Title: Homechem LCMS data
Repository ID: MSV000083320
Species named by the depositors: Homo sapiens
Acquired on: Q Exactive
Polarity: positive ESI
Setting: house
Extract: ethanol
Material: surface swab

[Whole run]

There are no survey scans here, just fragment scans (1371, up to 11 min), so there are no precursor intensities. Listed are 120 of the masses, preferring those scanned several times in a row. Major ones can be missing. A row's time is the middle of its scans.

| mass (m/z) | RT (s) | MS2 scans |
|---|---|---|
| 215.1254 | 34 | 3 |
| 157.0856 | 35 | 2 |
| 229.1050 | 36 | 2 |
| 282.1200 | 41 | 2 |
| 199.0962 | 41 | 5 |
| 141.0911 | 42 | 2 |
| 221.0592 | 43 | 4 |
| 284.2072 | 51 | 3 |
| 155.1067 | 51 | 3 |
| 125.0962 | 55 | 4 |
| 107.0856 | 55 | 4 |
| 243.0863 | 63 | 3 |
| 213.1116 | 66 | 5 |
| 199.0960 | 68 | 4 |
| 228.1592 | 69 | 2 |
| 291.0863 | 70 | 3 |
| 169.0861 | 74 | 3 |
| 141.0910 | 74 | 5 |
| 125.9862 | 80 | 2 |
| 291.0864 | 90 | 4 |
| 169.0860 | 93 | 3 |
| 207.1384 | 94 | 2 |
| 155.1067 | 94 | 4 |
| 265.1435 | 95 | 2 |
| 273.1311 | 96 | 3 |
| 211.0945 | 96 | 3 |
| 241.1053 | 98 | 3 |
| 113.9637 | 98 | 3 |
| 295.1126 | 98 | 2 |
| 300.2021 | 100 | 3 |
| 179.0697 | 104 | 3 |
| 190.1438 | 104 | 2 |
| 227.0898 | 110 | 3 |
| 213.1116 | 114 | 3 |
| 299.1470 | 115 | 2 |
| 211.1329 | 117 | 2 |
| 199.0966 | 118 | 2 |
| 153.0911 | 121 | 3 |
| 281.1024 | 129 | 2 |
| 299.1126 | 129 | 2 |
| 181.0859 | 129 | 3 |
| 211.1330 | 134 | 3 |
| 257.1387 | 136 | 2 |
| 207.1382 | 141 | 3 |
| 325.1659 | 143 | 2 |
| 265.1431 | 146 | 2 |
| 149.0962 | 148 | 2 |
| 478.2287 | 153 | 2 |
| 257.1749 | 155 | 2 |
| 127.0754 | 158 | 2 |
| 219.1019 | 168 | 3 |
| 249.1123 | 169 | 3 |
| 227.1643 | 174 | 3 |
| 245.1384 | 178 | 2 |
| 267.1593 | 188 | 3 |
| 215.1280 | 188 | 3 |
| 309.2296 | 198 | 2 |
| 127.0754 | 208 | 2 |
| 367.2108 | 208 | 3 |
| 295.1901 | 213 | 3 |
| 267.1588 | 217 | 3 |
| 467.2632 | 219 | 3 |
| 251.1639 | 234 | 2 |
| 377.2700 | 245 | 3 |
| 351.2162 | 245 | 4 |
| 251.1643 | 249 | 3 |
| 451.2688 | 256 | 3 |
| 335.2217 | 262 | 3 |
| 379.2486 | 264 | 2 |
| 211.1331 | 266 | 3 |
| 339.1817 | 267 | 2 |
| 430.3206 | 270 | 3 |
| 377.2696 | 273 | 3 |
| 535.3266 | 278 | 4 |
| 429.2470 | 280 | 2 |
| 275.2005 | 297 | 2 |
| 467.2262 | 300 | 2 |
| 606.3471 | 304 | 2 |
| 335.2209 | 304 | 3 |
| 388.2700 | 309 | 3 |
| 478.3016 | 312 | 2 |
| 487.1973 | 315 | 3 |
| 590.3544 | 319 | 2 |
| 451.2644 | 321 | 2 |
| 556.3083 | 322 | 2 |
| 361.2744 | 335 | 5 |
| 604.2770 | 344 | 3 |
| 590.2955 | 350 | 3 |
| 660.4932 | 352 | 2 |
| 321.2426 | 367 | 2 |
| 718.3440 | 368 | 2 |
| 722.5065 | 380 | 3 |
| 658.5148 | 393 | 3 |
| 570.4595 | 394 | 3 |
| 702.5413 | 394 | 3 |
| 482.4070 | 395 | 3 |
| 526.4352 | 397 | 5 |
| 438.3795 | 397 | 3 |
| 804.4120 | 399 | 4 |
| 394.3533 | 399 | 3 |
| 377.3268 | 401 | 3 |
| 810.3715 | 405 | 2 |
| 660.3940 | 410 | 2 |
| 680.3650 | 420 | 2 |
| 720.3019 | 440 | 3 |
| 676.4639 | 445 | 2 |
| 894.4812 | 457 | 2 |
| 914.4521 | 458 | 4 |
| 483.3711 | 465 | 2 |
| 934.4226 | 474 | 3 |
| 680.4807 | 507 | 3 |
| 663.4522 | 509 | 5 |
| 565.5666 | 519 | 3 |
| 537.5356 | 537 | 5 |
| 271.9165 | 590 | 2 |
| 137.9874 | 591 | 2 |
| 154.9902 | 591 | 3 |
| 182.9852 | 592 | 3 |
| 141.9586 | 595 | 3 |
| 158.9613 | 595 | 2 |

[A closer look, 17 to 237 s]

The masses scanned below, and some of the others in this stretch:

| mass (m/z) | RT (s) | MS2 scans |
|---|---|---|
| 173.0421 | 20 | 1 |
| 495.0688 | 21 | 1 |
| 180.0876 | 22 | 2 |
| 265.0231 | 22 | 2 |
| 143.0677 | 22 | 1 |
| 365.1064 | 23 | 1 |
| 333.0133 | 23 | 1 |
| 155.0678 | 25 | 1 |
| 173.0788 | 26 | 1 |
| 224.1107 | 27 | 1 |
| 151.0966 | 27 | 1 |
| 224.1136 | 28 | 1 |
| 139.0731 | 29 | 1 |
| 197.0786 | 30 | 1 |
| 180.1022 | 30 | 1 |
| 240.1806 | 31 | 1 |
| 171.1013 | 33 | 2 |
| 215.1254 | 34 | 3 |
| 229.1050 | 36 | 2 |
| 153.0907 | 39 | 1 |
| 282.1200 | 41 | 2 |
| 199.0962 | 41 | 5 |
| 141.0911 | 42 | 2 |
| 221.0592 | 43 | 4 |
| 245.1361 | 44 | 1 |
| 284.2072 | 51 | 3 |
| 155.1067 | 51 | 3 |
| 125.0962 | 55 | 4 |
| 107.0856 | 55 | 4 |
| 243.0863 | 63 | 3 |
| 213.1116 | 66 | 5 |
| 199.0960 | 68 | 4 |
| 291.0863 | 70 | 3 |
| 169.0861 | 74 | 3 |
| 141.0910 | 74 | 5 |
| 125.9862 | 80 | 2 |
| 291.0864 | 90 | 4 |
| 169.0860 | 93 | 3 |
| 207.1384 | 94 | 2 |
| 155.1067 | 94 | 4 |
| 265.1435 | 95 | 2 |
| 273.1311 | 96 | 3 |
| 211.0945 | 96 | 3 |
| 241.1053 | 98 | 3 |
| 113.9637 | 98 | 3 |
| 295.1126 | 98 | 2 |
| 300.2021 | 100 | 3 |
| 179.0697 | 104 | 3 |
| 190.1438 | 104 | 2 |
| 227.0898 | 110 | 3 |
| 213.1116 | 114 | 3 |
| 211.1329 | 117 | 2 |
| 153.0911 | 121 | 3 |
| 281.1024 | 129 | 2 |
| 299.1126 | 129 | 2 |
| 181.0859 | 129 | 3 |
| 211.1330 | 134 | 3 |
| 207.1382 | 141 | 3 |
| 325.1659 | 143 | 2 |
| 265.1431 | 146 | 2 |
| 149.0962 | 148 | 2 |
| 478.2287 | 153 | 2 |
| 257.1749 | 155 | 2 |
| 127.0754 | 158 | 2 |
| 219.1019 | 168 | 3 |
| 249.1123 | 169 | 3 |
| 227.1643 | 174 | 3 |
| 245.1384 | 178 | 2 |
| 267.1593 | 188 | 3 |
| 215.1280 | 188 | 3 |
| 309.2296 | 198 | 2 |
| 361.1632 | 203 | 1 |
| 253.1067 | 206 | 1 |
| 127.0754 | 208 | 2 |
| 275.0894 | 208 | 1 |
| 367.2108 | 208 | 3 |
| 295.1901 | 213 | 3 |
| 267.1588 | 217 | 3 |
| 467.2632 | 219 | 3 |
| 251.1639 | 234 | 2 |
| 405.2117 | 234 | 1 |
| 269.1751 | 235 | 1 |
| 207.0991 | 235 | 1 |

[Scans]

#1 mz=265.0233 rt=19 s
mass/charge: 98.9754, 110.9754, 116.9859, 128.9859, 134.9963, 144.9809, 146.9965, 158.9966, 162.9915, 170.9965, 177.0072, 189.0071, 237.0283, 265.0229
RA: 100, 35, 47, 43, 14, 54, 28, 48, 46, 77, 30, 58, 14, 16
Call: Likely calcium adduct ion: CaC7H13O8+. Estimated probability 0.97.

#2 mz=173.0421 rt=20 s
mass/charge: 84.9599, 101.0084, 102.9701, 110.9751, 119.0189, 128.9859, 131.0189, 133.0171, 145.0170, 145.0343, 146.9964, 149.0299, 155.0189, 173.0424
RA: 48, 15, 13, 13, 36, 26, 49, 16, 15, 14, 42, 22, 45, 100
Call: No formula scored well. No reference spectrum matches.

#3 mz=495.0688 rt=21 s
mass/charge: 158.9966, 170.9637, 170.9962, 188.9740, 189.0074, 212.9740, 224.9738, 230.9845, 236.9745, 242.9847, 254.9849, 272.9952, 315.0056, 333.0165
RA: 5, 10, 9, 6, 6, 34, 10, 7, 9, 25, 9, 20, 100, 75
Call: Mass differences fit C6H10O5 to 333.0165, C6H12O6 to 315.0056, C12H20O10 to 170.9637. No formula scored well. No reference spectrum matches.

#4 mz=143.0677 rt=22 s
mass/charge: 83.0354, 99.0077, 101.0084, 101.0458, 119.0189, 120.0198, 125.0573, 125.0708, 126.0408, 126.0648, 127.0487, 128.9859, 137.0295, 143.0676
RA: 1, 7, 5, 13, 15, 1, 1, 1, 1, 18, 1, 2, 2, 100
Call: Likely formula C3H6N6O ([M+H]+, ion C3H7N6O+). Estimated probability 0.81.
Chance of each structure for C3H6N6O [M+H]+:
  N-(4,6-diamino-1,3,5-triazin-2-yl)hydroxylamine, Nc1nc(N)nc(NO)n1: 0.14
  1-hydroxy-6-imino-1,3,5-triazine-2,4-diamine, N=c1nc(N)nc(N)n1O: 0.08
  4,5,6-triamino-1,2,4-triazin-3-one, Nc1nnc(=O)n(N)c1N: 0.06
  not listed: 0.72

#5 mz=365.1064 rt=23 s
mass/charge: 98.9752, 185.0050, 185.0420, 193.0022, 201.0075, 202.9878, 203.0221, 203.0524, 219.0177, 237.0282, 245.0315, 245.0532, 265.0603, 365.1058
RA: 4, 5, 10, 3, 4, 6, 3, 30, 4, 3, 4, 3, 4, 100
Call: Likely formula C12H22O11 ([M+Na]+, ion C12H22NaO11+). Estimated probability 0.79.
Peak assignments:
  365.1058 precursor
  203.0524 C6H12NaO6+
  185.0420 C6H10NaO5+
  185.0050 C5H6NaO6+

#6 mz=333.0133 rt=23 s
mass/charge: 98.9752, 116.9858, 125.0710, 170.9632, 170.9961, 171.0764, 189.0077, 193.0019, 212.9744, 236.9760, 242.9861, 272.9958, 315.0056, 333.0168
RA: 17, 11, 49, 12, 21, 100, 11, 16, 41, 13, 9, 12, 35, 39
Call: Fragments with one fitting formula: 125.0710 C6H9N2O+. No formula scored well. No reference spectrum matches.

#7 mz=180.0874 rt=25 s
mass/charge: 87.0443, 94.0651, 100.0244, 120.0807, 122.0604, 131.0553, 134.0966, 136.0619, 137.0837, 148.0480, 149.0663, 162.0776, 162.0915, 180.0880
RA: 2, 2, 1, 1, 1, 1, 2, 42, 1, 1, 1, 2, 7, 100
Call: Best ion formula, uncertain: C7H10N5O+. Estimated probability 0.61.
Chance of each structure for C7H9N5O [M+H]+:
  2-(6-aminopurin-9-yl)ethanol, Nc1ncnc2c1ncn2CCO: 0.29
  2-(6-imino-7H-purin-1-yl)ethanol, N=c1c2[nH]cnc2ncn1CCO: 0.11
  not listed: 0.60
Peak assignments:
  180.0880 precursor
  162.0776 C7H8N5+
  136.0619 C5H6N5+

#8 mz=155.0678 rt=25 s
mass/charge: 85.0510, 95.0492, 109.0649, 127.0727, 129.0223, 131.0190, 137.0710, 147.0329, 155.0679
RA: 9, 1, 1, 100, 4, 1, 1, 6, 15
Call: Likely formula C4H6N6O ([M+H]+, ion C4H7N6O+). Estimated probability 0.82. Likely class: Triazines.
Chance of each structure for C4H6N6O [M+H]+:
  N-(4,6-diamino-1,3,5-triazin-2-yl)formamide, Nc1nc(N)nc(NC=O)n1: 0.48
  N=c1nc(N)nc(N)n1C=O (in silico): 0.04
  not listed: 0.48

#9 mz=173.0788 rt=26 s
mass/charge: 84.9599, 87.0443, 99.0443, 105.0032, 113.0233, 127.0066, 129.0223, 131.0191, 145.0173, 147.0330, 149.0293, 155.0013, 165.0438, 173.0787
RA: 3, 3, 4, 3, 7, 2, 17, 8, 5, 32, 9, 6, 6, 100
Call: Best ion formula, uncertain: C6H14NaO4+. This ion alone may not settle the call.

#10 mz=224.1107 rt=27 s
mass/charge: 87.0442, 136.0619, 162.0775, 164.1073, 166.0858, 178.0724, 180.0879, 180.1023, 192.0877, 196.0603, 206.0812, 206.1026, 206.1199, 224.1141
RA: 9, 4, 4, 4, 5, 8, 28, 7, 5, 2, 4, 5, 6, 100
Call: Fragments with one fitting formula: 164.1073 C10H14NO+. No formula scored well. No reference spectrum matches.

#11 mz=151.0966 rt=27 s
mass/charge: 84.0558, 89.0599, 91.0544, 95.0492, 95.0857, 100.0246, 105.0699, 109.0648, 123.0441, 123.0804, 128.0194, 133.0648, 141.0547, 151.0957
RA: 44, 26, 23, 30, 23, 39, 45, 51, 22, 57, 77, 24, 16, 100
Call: Best ion formula, uncertain: C6H15O4+.

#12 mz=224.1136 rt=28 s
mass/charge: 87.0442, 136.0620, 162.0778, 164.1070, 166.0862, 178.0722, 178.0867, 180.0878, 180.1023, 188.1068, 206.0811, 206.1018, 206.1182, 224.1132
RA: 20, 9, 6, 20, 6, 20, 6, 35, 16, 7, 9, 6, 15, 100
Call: Best ion formula, uncertain: C9H14N5O2+. This scan alone may not settle the call. Estimated probability 0.70.
Peak assignments:
  224.1132 precursor
  180.0878 C7H10N5O+
  178.0722 C7H8N5O+
  162.0778 C7H8N5+
  136.0620 C5H6N5+
  87.0442 C4H7O2+

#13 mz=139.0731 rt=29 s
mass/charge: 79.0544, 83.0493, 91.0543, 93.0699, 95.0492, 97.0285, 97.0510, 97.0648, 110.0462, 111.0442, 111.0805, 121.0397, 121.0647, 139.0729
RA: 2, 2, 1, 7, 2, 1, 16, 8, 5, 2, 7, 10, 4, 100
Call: Best ion formula, uncertain: C4H7N6+. May be an in-source fragment.

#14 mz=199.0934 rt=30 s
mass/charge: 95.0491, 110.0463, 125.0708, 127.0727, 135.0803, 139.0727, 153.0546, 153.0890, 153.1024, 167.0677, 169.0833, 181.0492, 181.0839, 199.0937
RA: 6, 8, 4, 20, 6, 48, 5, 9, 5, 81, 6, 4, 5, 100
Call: Likely formula C6H10N6O2 ([M+H]+, ion C6H11N6O2+). Estimated probability 0.80.
Chance of each structure for C6H10N6O2 [M+H]+:
  COCC(=O)Nc1nc(N)nc(N)n1 (in silico): 0.16
  not listed: 0.84
Peak assignments:
  199.0937 precursor
  181.0839 C6H9N6O+

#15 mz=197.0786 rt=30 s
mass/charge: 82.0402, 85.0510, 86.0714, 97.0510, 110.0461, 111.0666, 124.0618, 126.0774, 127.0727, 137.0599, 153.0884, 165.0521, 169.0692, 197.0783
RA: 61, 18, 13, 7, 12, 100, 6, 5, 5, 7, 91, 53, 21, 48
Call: Composition C8H14NaO4+; not identified further. This ion alone may not settle the call.

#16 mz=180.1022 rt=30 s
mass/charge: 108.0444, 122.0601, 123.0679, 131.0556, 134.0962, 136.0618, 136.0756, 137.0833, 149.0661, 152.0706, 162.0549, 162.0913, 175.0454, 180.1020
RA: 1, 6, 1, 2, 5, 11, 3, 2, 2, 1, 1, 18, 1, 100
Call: Likely formula C10H13NO2 ([M+H]+, ion C10H14NO2+). Estimated probability 0.76.
Chance of each structure for C10H13NO2 [M+H]+:
  Maltoxazine, O=C1CCC2=C1N1CCCC1OC2: 0.06
  CC(O)=C1CC(=O)C2=C1CCCN2: 0.04
  not listed: 0.90
Peak assignments:
  180.1020 precursor
  162.0913 C10H12NO+
  152.0706 C8H10NO2+
  137.0833 C8H11NO+•
  136.0756 C8H10NO+
  134.0962 C9H12N+
  122.0601 C7H8NO+
  108.0444 C6H6NO+

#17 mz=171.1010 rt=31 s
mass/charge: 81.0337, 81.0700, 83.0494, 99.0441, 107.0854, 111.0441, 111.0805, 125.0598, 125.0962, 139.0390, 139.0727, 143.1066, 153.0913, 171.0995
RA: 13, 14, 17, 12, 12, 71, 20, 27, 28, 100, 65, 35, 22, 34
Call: Likely formula C9H14O3 ([M+H]+, ion C9H15O3+). Estimated probability 0.85.
Peak assignments:
  153.0913 C9H13O2+
  143.1066 C8H15O2+
  125.0962 C8H13O+
  125.0598 C7H9O2+
  111.0805 C7H11O+
  111.0441 C6H7O2+
  107.0854 C8H11+
  99.0441 C5H7O2+
  83.0494 C5H7O+
  81.0700 C6H9+
  81.0337 C5H5O+

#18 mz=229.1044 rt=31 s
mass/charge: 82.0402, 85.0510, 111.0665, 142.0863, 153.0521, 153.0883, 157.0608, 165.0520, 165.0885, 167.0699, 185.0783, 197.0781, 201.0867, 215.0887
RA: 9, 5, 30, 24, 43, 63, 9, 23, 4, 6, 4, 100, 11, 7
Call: Best ion formula, uncertain: C9H18NaO5+. This ion alone may not settle the call. Estimated probability 0.59.
Peak assignments:
  215.0887 C8H16NaO5+
  197.0781 C8H14NaO4+
  165.0885 C8H14NaO2+
  153.0883 C7H14NaO2+
  153.0521 C6H10NaO3+

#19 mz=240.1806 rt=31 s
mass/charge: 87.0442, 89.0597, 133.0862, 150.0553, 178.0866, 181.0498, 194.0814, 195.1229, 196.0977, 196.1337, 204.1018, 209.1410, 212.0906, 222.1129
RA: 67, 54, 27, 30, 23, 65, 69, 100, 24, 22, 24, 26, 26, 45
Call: Composition C10H26NO5+; not identified further. This scan alone may not settle the call.

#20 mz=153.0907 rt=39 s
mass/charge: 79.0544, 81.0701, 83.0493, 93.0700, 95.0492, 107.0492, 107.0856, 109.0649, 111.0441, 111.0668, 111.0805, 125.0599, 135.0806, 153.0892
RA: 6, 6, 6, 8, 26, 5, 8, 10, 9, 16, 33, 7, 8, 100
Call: Mass differences fit H2O to 135.0806, C2H2O to 111.0805, C3H6 to 111.0441, C2H4O2 to 93.0700. Fragments with one fitting formula: 135.0806 C9H11O+, 125.0599 C7H9O2+, 111.0805 C7H11O+, 111.0441 C6H7O2+, 109.0649 C7H9O+, 107.0856 C8H11+, 107.0492 C7H7O+, 95.0492 C6H7O+, 93.0700 C7H9+, 83.0493 C5H7O+, 81.0701 C6H9+, 79.0544 C6H7+. No formula scored well. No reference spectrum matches.

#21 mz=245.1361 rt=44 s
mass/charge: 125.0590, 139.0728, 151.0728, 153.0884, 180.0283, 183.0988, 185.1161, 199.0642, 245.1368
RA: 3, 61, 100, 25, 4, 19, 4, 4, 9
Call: Best ion formula, uncertain: C8H17N6O3+. Estimated probability 0.66. Likely class: Organooxygen compounds.
Peak assignments:
  245.1368 precursor
  183.0988 C6H11N6O+

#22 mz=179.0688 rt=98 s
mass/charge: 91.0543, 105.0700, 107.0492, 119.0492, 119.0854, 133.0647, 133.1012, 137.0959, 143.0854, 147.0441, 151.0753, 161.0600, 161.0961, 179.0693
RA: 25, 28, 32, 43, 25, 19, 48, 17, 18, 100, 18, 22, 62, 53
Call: Best ion formula, uncertain: C10H11O3+. Estimated probability 0.83.
Peak assignments:
  179.0693 precursor
  161.0600 C10H9O2+
  151.0753 C9H11O2+
  147.0441 C9H7O2+
  133.0647 C9H9O+
  119.0492 C8H7O+
  107.0492 C7H7O+
  105.0700 C8H9+
  91.0543 C7H7+

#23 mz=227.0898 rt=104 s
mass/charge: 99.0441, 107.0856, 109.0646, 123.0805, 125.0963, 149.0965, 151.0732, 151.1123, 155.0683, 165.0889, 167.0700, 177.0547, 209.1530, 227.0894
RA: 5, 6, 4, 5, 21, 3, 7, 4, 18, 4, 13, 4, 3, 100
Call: Likely formula C9H16O5 ([M+Na]+, ion C9H16NaO5+). This ion alone may not settle the call. Estimated probability 0.72.
Peak assignments:
  227.0894 precursor
  167.0700 C9H11O3+
  165.0889 C8H14NaO2+
  155.0683 C6H12NaO3+
  151.0732 C7H12NaO2+
  125.0963 C8H13O+
  123.0805 C8H11O+
  109.0646 C7H9O+
  107.0856 C8H11+
  99.0441 C5H7O2+

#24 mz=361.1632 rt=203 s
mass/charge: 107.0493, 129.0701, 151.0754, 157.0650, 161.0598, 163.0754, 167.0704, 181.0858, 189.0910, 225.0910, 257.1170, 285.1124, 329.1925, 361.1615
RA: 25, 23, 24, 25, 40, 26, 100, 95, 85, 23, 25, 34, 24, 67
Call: Possibly a dimer of the ion at 181.0858. Fragments with one fitting formula: 129.0701 C10H9+, 107.0493 C7H7O+. No formula scored well. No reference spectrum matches.

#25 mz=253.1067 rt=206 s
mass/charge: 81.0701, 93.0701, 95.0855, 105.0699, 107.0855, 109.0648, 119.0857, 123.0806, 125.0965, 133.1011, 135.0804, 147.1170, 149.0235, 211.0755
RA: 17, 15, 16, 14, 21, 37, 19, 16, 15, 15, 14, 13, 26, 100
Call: Best ion formula, uncertain: C13H17O5+. Estimated probability 0.59.
Peak assignments:
  149.0235 C8H5O3+
  147.1170 C11H15+
  135.0804 C9H11O+
  133.1011 C10H13+
  125.0965 C8H13O+
  123.0806 C8H11O+
  119.0857 C9H11+
  109.0648 C7H9O+
  107.0855 C8H11+
  105.0699 C8H9+
  95.0855 C7H11+
  93.0701 C7H9+
  81.0701 C6H9+

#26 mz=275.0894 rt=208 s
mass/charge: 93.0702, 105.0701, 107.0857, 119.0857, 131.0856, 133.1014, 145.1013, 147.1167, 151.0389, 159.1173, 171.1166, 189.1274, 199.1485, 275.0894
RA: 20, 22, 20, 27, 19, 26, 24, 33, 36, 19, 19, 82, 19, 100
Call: Likely formula C13H16O5 ([M+Na]+, ion C13H16NaO5+). Estimated probability 0.83.
Peak assignments:
  275.0894 precursor
  151.0389 C8H7O3+
  147.1167 C11H15+
  145.1013 C11H13+
  133.1014 C10H13+
  131.0856 C10H11+
  119.0857 C9H11+
  107.0857 C8H11+
  105.0701 C8H9+
  93.0702 C7H9+

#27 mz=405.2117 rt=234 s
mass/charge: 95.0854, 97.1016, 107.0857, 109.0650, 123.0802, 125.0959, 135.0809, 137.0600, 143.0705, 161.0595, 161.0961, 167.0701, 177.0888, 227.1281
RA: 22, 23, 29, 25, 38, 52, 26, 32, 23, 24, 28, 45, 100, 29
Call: Best ion formula, uncertain: C19H33O9+. This ion alone may not settle the call. Estimated probability 0.56.
Peak assignments:
  227.1281 C12H19O4+
  167.0701 C9H11O3+
  161.0961 C11H13O+
  161.0595 C10H9O2+
  143.0705 C7H11O3+
  137.0600 C8H9O2+
  135.0809 C9H11O+
  125.0959 C8H13O+
  123.0802 C8H11O+
  109.0650 C7H9O+
  107.0857 C8H11+
  97.1016 C7H13+
  95.0854 C7H11+

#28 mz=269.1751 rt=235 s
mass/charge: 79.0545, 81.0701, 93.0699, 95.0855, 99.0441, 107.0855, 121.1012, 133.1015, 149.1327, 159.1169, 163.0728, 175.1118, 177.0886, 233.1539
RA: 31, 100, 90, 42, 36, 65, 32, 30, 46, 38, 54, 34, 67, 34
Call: Mass differences fit 2 H2O to 233.1539. Fragments with one fitting formula: 149.1327 C11H17+, 133.1015 C10H13+, 121.1012 C9H13+, 107.0855 C8H11+, 99.0441 C5H7O2+, 95.0855 C7H11+, 93.0699 C7H9+, 81.0701 C6H9+, 79.0545 C6H7+. No formula scored well. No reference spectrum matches.

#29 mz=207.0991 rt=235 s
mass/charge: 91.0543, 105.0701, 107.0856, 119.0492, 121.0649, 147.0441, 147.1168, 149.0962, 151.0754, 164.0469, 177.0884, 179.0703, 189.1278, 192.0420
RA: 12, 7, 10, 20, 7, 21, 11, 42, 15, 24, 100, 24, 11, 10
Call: Best ion formula, uncertain: C12H15O3+. Estimated probability 0.83.
Peak assignments:
  179.0703 C10H11O3+
  164.0469 C9H8O3+•
  151.0754 C9H11O2+
  149.0962 C10H13O+
  147.0441 C9H7O2+
  121.0649 C8H9O+
  119.0492 C8H7O+
  107.0856 C8H11+
  105.0701 C8H9+
  91.0543 C7H7+

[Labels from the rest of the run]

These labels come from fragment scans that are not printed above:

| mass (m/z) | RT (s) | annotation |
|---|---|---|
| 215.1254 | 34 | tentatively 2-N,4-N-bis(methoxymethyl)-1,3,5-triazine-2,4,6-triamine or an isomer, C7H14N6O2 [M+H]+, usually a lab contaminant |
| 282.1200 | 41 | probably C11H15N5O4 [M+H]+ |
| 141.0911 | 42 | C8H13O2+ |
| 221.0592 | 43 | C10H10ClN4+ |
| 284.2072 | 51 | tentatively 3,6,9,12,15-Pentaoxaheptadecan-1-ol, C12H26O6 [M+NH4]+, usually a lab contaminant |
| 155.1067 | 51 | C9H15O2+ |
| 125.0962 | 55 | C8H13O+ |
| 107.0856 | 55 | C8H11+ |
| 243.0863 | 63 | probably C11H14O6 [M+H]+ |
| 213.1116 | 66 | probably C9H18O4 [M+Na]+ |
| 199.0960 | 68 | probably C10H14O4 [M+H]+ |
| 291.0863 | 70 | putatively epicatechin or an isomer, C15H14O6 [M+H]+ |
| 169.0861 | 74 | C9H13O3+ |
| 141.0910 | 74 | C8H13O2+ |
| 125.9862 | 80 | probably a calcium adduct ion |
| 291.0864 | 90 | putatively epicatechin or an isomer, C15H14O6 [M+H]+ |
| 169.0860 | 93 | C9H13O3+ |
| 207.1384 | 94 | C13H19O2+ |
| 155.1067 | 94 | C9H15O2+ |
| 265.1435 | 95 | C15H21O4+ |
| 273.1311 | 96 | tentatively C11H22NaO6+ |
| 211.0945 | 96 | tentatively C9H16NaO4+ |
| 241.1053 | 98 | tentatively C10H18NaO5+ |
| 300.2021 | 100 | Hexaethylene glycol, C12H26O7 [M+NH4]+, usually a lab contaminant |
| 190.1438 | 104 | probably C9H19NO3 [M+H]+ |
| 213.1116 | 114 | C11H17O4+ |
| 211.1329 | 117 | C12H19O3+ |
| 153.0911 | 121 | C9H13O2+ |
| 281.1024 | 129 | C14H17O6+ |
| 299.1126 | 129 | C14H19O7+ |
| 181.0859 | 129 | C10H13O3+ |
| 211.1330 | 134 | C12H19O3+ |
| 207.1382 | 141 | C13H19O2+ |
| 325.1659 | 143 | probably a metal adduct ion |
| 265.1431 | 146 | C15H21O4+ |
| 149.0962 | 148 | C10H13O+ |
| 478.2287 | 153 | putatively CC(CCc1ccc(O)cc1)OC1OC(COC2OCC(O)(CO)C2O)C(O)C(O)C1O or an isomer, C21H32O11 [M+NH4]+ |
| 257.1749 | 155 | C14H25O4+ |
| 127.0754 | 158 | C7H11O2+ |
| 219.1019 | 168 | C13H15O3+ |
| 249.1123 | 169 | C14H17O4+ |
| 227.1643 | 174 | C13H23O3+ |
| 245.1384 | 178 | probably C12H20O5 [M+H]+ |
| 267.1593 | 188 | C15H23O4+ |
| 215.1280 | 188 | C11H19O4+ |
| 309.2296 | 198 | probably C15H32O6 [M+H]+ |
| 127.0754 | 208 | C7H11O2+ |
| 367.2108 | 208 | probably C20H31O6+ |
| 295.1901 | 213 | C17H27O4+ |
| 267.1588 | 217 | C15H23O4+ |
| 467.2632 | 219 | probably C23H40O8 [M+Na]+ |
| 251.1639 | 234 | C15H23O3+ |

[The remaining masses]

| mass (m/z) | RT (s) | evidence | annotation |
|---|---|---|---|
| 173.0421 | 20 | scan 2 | no label |
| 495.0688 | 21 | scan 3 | no label |
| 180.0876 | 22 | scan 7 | tentatively C7H10N5O+ |
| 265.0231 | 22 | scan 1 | probably a calcium adduct ion |
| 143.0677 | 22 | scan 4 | probably C3H6N6O [M+H]+ |
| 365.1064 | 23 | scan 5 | probably C12H22O11 [M+Na]+ |
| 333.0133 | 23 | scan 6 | no label |
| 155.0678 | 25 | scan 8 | probably C4H6N6O [M+H]+ |
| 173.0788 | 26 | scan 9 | tentatively C6H14NaO4+ |
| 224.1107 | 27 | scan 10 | no label |
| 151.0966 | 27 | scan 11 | tentatively C6H15O4+ |
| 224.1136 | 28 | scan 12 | tentatively C9H14N5O2+ |
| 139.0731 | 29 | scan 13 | tentatively C4H7N6+ |
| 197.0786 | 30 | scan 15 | probably C8H14NaO4+ |
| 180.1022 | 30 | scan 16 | probably C10H13NO2 [M+H]+ |
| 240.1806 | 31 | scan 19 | probably C10H26NO5+ |
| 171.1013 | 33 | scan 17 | probably C9H14O3 [M+H]+ |
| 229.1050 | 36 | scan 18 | tentatively C9H18NaO5+ |
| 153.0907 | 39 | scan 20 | no label |
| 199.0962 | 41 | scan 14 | probably C6H10N6O2 [M+H]+ |
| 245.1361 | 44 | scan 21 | tentatively C8H17N6O3+ |
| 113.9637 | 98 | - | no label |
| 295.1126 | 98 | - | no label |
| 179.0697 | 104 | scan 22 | tentatively C10H11O3+ |
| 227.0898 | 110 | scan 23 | probably C9H16O5 [M+Na]+ |
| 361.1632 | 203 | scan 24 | no label |
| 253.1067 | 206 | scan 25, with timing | probably [M+H]+ of the molecule that gives 275.0894 (C13H16O5) |
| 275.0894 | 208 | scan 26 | probably C13H16O5 [M+Na]+ |
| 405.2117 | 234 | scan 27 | tentatively C19H33O9+ |
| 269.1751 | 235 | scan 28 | no label |
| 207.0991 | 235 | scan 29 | tentatively C12H15O3+ |

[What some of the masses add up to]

- At 208 s, 2 masses probably come from one molecule, C13H16O5: 275.0894 [M+Na]+ and 253.1067 [M+H]+.